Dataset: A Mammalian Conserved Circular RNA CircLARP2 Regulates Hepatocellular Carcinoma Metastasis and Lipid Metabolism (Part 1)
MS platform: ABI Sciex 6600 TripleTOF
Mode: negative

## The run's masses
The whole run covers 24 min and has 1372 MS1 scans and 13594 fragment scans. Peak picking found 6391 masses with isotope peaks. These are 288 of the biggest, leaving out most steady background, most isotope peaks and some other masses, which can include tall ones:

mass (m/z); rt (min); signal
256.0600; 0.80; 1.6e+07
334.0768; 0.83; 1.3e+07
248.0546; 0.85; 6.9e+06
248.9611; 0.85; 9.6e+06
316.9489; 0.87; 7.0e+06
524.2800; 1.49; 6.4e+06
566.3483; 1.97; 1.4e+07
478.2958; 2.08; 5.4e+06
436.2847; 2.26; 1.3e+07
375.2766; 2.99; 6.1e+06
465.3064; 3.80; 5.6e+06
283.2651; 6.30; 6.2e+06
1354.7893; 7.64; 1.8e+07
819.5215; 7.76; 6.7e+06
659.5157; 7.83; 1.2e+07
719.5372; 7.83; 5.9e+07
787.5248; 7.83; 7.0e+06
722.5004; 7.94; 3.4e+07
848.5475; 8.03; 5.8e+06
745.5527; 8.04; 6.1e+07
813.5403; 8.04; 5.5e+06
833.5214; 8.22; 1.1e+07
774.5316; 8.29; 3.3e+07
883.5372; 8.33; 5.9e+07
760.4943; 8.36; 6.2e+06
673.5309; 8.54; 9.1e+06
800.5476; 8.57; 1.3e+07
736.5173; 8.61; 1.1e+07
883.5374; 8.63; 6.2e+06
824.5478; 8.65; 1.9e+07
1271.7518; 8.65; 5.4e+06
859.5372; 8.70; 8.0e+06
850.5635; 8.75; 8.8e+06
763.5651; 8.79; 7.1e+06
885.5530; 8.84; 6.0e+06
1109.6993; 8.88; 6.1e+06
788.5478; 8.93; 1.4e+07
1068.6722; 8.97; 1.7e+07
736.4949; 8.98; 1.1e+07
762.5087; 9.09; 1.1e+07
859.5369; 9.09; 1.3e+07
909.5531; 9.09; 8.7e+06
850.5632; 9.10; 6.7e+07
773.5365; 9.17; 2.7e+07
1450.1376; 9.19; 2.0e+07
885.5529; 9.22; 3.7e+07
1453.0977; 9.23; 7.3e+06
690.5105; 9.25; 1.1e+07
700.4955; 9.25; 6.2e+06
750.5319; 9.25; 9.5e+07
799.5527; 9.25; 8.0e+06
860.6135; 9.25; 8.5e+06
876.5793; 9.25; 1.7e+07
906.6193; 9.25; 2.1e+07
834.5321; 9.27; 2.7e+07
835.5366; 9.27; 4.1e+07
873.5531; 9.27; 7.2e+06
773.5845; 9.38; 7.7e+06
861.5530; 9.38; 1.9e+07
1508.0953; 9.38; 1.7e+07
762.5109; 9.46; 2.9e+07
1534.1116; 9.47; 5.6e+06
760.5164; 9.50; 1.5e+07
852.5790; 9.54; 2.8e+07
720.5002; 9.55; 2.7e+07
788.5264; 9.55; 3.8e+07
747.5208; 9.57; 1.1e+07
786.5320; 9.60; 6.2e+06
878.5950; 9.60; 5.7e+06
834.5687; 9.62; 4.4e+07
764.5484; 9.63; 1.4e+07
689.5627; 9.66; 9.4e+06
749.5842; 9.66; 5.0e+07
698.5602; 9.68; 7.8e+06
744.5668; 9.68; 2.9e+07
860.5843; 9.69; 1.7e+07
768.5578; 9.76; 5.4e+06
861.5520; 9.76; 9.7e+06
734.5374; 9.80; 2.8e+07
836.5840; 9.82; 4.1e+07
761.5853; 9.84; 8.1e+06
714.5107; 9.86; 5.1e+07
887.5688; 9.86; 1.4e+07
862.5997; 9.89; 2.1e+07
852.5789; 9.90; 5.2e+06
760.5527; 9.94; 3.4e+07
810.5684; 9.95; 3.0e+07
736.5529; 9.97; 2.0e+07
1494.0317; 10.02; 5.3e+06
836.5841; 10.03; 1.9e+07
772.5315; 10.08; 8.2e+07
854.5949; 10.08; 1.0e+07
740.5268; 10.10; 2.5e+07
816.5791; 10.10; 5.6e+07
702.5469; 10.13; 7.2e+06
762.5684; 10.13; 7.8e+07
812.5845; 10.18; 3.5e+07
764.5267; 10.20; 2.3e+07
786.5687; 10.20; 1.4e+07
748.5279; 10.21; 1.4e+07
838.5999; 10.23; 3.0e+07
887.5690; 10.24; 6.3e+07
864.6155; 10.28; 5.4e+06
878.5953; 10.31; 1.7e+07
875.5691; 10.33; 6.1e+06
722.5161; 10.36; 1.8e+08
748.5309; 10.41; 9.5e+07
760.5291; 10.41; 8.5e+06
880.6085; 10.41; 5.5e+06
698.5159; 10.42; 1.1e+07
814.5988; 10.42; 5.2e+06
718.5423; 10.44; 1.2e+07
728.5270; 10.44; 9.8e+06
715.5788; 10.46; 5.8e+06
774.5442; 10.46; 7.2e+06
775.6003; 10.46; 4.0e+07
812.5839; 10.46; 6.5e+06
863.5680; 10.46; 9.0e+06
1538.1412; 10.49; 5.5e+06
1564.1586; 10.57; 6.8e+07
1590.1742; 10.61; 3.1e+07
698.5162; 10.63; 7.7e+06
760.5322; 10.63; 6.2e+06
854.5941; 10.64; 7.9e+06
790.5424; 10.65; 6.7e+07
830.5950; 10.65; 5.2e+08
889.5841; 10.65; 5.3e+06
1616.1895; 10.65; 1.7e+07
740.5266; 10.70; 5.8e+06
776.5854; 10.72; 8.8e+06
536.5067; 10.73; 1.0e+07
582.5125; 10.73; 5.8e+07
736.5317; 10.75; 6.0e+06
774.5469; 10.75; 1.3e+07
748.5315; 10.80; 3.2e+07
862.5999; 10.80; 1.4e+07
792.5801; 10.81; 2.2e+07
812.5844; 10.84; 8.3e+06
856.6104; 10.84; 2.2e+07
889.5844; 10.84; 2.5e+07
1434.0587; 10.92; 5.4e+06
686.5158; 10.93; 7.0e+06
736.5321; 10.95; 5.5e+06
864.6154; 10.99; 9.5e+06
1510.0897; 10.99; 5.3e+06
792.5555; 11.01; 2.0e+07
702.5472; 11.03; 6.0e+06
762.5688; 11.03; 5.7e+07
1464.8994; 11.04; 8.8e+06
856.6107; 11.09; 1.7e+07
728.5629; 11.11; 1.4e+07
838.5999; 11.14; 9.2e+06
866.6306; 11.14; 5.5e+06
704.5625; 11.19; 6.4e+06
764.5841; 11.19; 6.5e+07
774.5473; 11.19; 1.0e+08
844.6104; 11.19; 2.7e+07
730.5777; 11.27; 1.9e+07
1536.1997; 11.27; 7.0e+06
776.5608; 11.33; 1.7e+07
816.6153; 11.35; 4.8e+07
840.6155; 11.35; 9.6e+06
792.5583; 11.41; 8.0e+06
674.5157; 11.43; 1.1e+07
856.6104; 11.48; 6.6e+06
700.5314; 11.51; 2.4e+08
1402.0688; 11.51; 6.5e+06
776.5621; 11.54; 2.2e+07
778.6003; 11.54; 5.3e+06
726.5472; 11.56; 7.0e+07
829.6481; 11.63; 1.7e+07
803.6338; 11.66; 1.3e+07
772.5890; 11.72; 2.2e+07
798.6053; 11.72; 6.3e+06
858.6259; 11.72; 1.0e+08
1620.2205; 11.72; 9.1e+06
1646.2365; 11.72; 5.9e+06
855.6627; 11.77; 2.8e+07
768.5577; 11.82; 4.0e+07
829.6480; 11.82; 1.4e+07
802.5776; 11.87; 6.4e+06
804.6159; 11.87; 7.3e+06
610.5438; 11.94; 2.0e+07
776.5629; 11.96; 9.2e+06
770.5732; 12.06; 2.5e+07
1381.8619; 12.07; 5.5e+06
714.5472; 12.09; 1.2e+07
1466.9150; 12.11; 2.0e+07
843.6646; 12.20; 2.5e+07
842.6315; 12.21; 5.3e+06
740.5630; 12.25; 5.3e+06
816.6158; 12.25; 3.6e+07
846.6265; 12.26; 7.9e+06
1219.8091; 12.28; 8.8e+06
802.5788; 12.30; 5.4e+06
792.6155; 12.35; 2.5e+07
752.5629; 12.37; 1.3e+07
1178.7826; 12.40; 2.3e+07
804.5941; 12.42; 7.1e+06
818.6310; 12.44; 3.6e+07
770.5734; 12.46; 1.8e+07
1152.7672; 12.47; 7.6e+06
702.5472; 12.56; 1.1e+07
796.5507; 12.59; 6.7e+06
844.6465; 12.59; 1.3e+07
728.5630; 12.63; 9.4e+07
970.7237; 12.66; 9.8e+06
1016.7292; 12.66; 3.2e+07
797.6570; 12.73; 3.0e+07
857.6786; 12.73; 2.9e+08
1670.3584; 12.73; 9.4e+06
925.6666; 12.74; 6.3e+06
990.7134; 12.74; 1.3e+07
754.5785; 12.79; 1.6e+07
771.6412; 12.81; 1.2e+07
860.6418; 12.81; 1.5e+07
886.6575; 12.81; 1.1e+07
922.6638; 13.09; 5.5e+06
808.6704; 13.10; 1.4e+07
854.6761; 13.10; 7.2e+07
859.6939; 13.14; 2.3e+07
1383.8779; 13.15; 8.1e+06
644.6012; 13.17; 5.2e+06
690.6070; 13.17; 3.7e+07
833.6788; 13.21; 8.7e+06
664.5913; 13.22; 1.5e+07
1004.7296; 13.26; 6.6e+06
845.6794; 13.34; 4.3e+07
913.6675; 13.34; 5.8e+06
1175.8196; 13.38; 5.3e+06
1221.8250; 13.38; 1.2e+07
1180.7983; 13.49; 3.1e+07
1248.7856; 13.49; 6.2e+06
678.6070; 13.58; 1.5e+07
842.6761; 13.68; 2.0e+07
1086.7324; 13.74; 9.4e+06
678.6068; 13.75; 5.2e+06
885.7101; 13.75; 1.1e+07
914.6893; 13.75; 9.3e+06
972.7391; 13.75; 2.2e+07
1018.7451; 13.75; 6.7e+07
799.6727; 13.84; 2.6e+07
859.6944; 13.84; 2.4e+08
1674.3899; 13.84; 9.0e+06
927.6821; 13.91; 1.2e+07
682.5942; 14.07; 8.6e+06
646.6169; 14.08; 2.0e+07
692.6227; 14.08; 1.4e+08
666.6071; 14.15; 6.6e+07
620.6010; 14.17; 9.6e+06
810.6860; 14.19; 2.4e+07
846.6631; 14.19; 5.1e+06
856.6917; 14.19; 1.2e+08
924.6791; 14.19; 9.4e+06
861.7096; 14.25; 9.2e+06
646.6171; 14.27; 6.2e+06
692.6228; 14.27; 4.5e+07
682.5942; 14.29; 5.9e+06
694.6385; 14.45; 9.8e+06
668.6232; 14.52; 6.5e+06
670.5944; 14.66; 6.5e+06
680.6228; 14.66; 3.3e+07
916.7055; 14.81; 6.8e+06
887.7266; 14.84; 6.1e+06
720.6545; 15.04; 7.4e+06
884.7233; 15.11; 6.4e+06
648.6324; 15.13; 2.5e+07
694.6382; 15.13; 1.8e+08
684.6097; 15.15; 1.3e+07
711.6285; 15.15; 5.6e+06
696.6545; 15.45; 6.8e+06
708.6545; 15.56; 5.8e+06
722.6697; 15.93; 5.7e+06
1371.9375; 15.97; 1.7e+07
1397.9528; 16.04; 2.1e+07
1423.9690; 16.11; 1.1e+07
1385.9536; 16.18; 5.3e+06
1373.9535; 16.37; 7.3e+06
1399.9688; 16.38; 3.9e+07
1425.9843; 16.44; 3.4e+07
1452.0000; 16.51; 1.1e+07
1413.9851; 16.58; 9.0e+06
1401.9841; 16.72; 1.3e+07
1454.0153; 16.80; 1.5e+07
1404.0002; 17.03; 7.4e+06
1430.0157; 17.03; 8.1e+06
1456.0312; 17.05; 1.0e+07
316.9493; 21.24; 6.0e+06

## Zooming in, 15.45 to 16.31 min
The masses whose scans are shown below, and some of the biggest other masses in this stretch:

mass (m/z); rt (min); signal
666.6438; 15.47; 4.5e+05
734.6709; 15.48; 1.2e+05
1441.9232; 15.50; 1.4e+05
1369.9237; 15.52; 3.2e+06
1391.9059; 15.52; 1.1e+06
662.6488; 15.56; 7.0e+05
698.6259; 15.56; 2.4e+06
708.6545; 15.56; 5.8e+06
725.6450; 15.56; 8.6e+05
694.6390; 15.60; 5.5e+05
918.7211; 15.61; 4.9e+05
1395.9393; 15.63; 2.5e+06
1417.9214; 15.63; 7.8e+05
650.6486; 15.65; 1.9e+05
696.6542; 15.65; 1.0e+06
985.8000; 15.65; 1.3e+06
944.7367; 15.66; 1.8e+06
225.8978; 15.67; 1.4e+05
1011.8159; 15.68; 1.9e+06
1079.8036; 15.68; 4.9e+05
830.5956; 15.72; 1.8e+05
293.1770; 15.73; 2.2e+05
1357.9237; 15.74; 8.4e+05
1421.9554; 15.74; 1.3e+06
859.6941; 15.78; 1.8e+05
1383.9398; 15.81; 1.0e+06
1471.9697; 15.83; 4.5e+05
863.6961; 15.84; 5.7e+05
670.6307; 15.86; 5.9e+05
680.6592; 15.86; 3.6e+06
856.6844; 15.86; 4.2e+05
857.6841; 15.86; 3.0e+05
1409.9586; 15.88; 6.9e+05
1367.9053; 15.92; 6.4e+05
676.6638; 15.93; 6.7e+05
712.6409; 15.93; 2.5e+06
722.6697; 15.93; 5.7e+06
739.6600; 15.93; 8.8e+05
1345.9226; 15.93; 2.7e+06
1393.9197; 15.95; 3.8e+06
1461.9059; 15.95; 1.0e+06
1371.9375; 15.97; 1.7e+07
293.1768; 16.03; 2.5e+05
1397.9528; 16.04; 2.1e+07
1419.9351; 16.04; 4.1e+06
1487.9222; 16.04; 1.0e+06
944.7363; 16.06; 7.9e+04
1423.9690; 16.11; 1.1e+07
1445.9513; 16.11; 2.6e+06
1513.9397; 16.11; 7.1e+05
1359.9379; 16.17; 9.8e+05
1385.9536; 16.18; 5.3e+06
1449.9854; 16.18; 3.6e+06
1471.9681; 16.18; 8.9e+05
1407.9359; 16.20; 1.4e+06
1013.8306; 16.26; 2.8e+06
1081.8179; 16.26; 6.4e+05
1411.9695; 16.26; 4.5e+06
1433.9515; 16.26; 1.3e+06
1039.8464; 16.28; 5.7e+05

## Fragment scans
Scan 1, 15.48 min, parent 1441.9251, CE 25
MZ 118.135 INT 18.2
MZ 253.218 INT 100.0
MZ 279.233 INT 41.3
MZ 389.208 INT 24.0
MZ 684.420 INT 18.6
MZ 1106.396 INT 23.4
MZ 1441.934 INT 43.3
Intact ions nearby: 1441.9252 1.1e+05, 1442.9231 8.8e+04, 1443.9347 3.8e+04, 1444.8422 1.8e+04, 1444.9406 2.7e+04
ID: Tentative composition C79H136NaO17P2-. Likely class: Glycerophospholipids. This ion alone may not settle the call.
Peaks: 1441.934 = precursor; 389.208 = C17H35NaO6P-; 279.233 = C18H31O2-; 253.218 = C16H29O2-

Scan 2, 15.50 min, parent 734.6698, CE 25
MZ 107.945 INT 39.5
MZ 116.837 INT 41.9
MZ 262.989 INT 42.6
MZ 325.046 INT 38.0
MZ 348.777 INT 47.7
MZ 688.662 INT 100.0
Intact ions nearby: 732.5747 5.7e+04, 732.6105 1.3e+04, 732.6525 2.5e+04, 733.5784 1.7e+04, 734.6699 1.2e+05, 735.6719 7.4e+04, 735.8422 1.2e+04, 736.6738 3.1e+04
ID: Tentative composition C46H88NO5-. Some main peaks are unassigned, so the spectrum may be mixed.

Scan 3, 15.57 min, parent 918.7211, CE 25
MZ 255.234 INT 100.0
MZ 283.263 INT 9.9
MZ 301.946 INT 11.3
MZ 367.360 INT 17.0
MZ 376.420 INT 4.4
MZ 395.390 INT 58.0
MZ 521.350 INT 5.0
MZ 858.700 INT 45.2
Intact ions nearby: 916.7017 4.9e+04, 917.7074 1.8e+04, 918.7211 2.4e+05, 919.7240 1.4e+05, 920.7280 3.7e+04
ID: PC 16:0_26:0, C50H100NO8P, [M+HCOO]-; phosphatidylcholine by its class-specific fragments. The spectrum gives chain length, not branching or attachment site.
Peaks: 858.700 = C49H97NO8P- (loss of C2H4O2); 395.390 = C26H51O2-; 367.360 = C24H47O2-; 255.234 = C16H31O2-

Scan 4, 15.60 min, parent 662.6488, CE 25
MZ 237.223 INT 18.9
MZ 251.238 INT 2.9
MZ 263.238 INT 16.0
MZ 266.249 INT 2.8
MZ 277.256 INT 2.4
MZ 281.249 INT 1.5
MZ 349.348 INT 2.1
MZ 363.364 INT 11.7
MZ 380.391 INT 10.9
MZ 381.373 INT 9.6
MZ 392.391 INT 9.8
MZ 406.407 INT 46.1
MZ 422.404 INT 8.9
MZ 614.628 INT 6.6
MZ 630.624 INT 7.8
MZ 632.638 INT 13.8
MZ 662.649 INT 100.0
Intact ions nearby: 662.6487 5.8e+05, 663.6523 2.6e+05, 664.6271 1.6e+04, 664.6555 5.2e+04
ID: Ion formula C43H84NO3-; adduct and structure open. Likely class: Sphingolipids.
Peaks: 662.649 = precursor; 632.638 = C42H82NO2- (loss of CH2O); 406.407 = C27H52NO-; 392.391 = C26H50NO-; 380.391 = C25H50NO-; 363.364 = C25H47O-; 349.348 = C24H45O-; 266.249 = C17H32NO-; 263.238 = C18H31O-; 251.238 = C17H31O-; 237.223 = C16H29O-

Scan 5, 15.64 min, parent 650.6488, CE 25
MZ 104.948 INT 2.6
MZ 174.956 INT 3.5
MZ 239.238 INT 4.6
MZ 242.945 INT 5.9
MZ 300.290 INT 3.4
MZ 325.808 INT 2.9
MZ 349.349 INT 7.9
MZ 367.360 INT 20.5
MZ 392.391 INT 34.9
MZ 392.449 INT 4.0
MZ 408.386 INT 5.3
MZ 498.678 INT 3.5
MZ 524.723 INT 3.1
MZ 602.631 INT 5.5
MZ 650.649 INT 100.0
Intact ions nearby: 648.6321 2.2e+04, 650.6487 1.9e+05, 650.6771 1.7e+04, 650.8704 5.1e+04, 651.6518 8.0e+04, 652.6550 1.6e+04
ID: Tentatively the lipid Cer 42:0;O2 (C42H85NO3, [M-H]-).
Peaks: 650.649 = precursor; 408.386 = C26H50NO2-; 392.391 = C26H50NO-; 367.360 = C24H47O2-; 349.349 = C24H45O-; 239.238 = C16H31O-

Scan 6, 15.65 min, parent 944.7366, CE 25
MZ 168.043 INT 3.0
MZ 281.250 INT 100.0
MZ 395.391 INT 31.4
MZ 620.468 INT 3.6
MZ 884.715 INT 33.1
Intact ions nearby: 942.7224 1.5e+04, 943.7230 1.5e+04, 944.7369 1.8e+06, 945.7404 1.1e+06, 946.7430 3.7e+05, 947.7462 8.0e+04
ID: The fragments point to phosphatidylcholine: PC 18:1_26:0, C52H102NO8P, [M+HCOO]-.
Peaks: 884.715 = C51H99NO8P- (loss of C2H4O2); 395.391 = C26H51O2-; 281.250 = C18H33O2-

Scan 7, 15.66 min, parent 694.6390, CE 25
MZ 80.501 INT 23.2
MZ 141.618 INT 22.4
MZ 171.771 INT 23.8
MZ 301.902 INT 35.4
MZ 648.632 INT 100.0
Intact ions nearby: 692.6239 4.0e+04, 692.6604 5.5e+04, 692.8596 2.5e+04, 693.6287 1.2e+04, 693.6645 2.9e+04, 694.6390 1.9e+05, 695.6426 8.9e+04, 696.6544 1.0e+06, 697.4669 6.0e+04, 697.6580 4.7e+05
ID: Ion formula C43H84NO5-; adduct and structure open. This scan alone may not settle the call. Some main peaks are unassigned, so the spectrum may be mixed.

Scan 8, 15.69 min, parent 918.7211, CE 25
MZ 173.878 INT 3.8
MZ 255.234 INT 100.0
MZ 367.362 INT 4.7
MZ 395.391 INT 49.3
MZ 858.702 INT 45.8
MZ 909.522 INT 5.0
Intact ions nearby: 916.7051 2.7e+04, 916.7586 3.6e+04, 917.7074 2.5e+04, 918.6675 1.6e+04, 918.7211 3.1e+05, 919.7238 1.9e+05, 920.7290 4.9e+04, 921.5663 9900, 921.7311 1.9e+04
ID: Level 3: PC 16:0_26:0 | C50H100NO8P | [M+HCOO]-. The spectrum gives chain length, not branching or attachment site.
Peaks: 395.391 = C26H51O2-; 255.234 = C16H31O2-

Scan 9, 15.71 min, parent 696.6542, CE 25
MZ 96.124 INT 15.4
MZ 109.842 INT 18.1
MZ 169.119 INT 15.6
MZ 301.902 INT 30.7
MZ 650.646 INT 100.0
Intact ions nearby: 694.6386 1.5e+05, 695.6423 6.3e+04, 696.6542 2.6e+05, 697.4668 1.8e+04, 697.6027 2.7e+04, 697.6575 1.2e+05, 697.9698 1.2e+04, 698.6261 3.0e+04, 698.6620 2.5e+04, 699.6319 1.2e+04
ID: Elutes with scan 5, and together they fit one molecule, C42H85NO3, as [M-H]- there and [M+HCOO]- here. The ion is then C43H86NO5-.
Peaks: 650.646 = C42H84NO3- (loss of CH2O2)

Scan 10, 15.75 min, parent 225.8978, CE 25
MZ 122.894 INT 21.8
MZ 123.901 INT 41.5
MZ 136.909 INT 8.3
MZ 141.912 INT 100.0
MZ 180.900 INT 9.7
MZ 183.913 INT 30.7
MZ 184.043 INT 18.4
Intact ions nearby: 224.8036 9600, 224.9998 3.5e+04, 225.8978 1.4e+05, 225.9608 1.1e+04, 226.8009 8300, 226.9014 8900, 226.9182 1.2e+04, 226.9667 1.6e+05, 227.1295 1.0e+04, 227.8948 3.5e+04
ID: Likely inorganic or metal-containing ion.

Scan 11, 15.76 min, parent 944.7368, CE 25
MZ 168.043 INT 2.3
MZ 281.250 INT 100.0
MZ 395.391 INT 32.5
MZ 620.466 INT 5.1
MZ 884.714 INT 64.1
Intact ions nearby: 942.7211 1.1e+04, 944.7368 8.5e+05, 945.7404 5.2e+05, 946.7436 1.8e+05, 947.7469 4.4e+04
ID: Fragments are those of a phosphatidylcholine. Mass fits PC 18:1_26:0, C52H102NO8P, as [M+HCOO]-.
Peaks: 884.714 = C51H99NO8P- (loss of C2H4O2); 620.466 = C33H67NO7P-; 395.391 = C26H51O2-; 281.250 = C18H33O2-

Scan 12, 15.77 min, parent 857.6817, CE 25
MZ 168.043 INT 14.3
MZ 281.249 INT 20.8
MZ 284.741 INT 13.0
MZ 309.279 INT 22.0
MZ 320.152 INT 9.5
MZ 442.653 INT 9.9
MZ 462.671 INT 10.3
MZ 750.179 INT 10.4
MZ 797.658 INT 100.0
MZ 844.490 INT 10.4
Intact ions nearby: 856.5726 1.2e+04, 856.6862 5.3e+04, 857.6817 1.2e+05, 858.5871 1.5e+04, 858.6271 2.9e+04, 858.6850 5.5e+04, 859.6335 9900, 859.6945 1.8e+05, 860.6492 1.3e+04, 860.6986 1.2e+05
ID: SM 42:2;O2, C47H93N2O6P, [M+HCOO]-; sphingomyelin by its class-specific fragments.
Peaks: 797.658 = C46H90N2O6P- (loss of C2H4O2); 320.152 = C17H22NO5-; 281.249 = C18H33O2-; 168.043 = C4H11NO4P-

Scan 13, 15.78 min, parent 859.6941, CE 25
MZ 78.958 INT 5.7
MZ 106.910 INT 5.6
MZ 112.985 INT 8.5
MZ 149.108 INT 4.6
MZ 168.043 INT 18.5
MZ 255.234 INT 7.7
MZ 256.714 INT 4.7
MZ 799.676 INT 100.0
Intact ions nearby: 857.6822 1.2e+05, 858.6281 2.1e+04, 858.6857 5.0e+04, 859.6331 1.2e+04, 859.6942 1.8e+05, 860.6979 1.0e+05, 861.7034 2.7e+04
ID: Lipid: SM 42:1;O2 (C47H95N2O6P, [M+HCOO]-).
Peaks: 255.234 = C16H31O2-; 168.043 = C4H11NO4P-

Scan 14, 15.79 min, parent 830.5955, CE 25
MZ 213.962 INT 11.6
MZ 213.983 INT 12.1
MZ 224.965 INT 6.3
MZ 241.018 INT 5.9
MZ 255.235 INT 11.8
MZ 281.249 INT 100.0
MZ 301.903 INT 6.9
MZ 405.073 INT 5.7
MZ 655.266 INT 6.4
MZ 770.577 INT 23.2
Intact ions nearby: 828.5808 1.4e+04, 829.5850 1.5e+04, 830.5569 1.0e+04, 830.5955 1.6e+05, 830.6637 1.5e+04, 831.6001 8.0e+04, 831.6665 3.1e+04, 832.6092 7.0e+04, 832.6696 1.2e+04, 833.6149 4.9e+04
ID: phosphatidylcholine; PC 18:1_18:1; C44H84NO8P; [M+HCOO]-. Chain lengths come from the fragments; sn-positions and double-bond positions are open.
Peaks: 281.249 = C18H33O2-

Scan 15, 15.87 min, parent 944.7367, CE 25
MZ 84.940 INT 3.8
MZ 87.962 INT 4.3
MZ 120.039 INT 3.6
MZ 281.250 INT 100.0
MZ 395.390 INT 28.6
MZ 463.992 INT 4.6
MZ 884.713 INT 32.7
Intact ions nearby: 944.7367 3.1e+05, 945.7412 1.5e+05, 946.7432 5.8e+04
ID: [M+HCOO]- of PC 18:1_26:0, C52H102NO8P (rule-based lipid annotation). Chain lengths come from the fragments; sn-positions and double-bond positions are open.
Peaks: 884.713 = C51H99NO8P- (loss of C2H4O2); 395.390 = C26H51O2-; 281.250 = C18H33O2-

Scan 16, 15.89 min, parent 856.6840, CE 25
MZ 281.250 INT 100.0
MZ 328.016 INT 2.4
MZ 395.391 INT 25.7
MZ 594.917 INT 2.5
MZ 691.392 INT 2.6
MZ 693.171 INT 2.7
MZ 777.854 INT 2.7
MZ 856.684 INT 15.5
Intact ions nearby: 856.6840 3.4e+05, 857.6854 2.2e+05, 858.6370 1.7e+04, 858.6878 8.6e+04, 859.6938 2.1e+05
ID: Likely the lipid PE 44:1 (C49H96NO8P, [M-H]-).
Peaks: 856.684 = precursor; 395.391 = C26H51O2-; 281.250 = C18H33O2-

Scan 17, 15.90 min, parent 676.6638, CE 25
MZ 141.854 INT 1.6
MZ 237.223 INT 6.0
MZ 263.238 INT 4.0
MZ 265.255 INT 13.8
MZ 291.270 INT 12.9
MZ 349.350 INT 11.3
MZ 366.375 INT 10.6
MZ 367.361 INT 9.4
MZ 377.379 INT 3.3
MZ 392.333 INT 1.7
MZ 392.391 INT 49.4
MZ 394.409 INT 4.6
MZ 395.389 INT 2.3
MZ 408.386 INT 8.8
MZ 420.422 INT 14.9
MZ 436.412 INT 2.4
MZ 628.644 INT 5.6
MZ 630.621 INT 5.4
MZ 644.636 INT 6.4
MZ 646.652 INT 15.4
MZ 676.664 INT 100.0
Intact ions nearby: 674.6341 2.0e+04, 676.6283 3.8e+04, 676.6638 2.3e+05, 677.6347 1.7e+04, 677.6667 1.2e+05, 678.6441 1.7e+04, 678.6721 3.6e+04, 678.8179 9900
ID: Ion formula C44H86NO3-; adduct and structure open. Likely class: Sphingolipids.
Peaks: 676.664 = precursor; 646.652 = C43H84NO2- (loss of CH2O); 644.636 = C43H82NO2- (loss of CH4O); 630.621 = C42H80NO2- (loss of C2H6O); 420.422 = C28H54NO-; 408.386 = C26H50NO2-; 392.391 = C26H50NO-; 366.375 = C24H48NO-; 349.350 = C24H45O-; 291.270 = C20H35O-; 265.255 = C18H33O-; 263.238 = C18H31O-; 237.223 = C16H29O-

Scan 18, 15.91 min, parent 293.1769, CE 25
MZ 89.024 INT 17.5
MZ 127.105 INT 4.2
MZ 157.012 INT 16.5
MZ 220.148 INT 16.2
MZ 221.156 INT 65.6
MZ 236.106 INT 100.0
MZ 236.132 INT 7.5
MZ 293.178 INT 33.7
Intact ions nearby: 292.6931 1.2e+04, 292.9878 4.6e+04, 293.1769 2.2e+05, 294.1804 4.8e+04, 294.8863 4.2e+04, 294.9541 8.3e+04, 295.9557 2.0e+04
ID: Likely formula C17H26O4 ([M-H]-, ion C17H25O4-).
Peaks: 293.178 = precursor; 236.106 = C13H16O4-•; 221.156 = C14H21O2- (loss of C3H4O2); 220.148 = C14H20O2-•; 89.024 = C3H5O3-

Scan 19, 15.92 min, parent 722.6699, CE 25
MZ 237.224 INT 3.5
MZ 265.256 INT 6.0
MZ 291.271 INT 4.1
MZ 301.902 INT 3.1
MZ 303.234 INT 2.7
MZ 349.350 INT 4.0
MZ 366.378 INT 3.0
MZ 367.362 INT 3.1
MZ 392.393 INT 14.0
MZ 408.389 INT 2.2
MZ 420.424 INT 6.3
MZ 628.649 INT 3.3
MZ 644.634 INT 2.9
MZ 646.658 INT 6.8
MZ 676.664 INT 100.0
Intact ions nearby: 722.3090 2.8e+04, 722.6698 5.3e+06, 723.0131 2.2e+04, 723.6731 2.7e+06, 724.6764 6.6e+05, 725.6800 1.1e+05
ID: Appears at about the same time as scan 17, and the two masses fit one molecule, C44H87NO3, as [M-H]- there and [M+HCOO]- here. That would make the ion C45H88NO5-.
Peaks: 676.664 = C44H86NO3- (loss of CH2O2); 291.271 = C20H35O-

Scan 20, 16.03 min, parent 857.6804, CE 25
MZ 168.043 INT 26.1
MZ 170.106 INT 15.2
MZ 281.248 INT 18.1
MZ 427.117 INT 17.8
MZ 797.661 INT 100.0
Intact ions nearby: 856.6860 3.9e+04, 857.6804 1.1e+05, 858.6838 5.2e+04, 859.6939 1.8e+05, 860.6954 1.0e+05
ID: sphingomyelin; SM 42:2;O2; C47H93N2O6P; [M+HCOO]-.
Peaks: 168.043 = C4H11NO4P-

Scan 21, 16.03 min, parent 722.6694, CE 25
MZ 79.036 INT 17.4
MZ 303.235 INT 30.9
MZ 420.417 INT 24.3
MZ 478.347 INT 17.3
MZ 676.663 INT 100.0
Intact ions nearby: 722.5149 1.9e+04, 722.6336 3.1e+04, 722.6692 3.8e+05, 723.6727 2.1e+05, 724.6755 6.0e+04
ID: Appears at about the same time as scan 17, and the two masses fit one molecule, C44H87NO3, as [M-H]- there and [M+HCOO]- here. So this ion is probably C45H88NO5-.
Peaks: 676.663 = C44H86NO3- (loss of CH2O2)

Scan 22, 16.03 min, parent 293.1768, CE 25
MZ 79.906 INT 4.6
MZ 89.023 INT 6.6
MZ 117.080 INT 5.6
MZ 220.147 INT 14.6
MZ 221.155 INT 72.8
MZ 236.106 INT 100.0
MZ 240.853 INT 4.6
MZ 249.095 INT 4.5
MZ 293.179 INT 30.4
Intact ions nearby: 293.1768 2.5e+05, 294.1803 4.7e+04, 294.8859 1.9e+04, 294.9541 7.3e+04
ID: Ion formula C17H25O4-; adduct and structure open.
Peaks: 293.179 = precursor; 236.106 = C13H16O4-•; 221.155 = C14H21O2- (loss of C3H4O2); 220.147 = C14H20O2-•

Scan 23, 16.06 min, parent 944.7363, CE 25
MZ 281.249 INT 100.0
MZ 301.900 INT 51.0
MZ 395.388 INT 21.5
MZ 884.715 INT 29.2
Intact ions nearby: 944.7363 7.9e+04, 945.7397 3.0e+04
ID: Likely formula C52H102NO8P ([M+HCOO]-, ion C53H103NO10P-). Likely class: Glycerophospholipids.
Peaks: 884.715 = C51H99NO8P- (loss of C2H4O2); 281.249 = C18H33O2-

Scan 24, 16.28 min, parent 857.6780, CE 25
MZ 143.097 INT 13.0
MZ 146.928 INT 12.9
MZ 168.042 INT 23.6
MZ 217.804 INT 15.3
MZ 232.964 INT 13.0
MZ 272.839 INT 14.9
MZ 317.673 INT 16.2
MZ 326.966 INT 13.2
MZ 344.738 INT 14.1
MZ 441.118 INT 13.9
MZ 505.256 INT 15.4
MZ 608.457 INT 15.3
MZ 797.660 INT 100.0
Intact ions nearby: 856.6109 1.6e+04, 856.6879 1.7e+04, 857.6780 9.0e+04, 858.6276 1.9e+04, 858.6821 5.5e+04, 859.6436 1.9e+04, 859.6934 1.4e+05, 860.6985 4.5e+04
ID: Lipid: SM 42:2;O2 (C47H93N2O6P, [M+HCOO]-).

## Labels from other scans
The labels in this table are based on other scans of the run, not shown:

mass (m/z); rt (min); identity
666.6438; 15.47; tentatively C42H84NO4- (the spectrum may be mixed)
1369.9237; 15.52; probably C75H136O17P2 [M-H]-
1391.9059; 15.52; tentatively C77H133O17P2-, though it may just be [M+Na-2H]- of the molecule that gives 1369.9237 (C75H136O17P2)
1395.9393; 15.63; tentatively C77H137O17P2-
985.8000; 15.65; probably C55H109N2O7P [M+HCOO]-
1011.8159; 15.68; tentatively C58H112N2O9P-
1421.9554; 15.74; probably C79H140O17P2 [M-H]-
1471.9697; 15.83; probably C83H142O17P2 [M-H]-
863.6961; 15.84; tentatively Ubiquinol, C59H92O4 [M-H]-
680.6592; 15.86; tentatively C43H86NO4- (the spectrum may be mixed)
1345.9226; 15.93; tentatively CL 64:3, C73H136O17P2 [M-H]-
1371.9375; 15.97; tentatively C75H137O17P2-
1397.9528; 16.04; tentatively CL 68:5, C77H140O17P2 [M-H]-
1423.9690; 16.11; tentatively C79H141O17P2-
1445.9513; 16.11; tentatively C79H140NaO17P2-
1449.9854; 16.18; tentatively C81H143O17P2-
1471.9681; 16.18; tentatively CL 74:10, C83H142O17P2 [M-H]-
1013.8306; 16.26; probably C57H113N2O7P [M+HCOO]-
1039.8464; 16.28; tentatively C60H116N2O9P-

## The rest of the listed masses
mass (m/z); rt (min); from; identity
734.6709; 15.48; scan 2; tentatively C46H88NO5- (the spectrum may be mixed)
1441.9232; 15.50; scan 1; tentatively C79H136NaO17P2-
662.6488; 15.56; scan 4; C43H84NO3-, which with 708.6545, 698.6259 and 725.6450 fits [M-H]- of C43H85NO3
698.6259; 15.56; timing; probably [M+Cl]- of the molecule that gives 662.6488 (C43H85NO3)
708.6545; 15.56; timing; probably [M+HCOO]- of the molecule that gives 662.6488 (C43H85NO3)
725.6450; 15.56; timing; probably [M+NO3]- of the molecule that gives 662.6488 (C43H85NO3)
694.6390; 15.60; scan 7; probably C43H84NO5- (the spectrum may be mixed)
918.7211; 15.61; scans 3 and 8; PC 16:0_26:0, C50H100NO8P [M+HCOO]-
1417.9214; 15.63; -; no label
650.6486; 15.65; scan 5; tentatively Cer 42:0;O2, C42H85NO3 [M-H]-
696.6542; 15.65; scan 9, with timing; probably [M+HCOO]- of the molecule that gives 650.6486 (tentatively Cer 42:0;O2)
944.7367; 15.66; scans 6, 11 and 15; PC 18:1_26:0, C52H102NO8P [M+HCOO]-
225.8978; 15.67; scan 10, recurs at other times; probably an inorganic or metal-containing ion (perhaps background, or a peak's tail)
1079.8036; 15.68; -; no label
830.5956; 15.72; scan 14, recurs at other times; PC 18:1_18:1, C44H84NO8P [M+HCOO]- (perhaps background, or a peak's tail)
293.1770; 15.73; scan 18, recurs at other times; probably C17H26O4 [M-H]- (perhaps background, or a peak's tail)
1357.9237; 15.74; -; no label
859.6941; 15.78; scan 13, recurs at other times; SM 42:1;O2, C47H95N2O6P [M+HCOO]- (perhaps background, or a peak's tail)
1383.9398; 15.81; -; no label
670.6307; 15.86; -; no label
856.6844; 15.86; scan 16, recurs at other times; likely PE 44:1, C49H96NO8P [M-H]- (perhaps background, or a peak's tail)
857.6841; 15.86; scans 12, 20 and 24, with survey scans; probably an isotope peak of 856.6844, and not the ion that its scan alone suggests
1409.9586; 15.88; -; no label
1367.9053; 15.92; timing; probably [M+Na-2H]- of the molecule that gives 1345.9226 (tentatively CL 64:3)
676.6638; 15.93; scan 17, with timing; probably [M-H]- of the molecule that gives 722.6697 (C44H87NO3)
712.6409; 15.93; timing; probably [M+Cl]- of the molecule that gives 722.6697 (C44H87NO3)
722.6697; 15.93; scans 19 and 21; C45H88NO5-, which with 676.6638, 712.6409 and 739.6600 fits [M+HCOO]- of C44H87NO3
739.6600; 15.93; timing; probably [M+NO3]- of the molecule that gives 722.6697 (C44H87NO3)
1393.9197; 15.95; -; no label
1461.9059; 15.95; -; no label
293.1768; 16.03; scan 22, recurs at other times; C17H25O4- (perhaps background, or a peak's tail)
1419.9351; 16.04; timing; probably [M+Na-2H]- of the molecule that gives 1397.9528 (tentatively CL 68:5)
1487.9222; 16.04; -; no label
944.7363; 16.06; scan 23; probably C52H102NO8P [M+HCOO]-
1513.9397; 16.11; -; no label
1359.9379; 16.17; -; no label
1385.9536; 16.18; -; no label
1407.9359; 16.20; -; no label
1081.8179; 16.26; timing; probably [M+HCOO+HCOONa]- of the molecule that gives 1013.8306 (C57H113N2O7P)
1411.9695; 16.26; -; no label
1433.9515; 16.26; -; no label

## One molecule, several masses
- At 15.56 min, 4 masses probably come from one molecule, C43H85NO3: 662.6488 [M-H]-, 708.6545 [M+HCOO]-, 698.6259 [M+Cl]- and 725.6450 [M+NO3]-.
- At 15.65 min, 2 masses probably come from one molecule, tentatively Cer 42:0;O2 (C42H85NO3): 650.6486 [M-H]- and 696.6542 [M+HCOO]-.
- At 15.93 min, 2 masses probably come from one molecule, tentatively CL 64:3 (C73H136O17P2): 1345.9226 [M-H]- and 1367.9053 [M+Na-2H]-.
- At 15.93 min, 4 masses probably come from one molecule, C44H87NO3: 722.6697 [M+HCOO]-, 676.6638 [M-H]-, 712.6409 [M+Cl]- and 739.6600 [M+NO3]-.
- At 16.04 min, 2 masses probably come from one molecule, tentatively CL 68:5 (C77H140O17P2): 1397.9528 [M-H]- and 1419.9351 [M+Na-2H]-.
- At 16.26 min, 2 masses probably come from one molecule, C57H113N2O7P: 1013.8306 [M+HCOO]- and 1081.8179 [M+HCOO+HCOONa]-.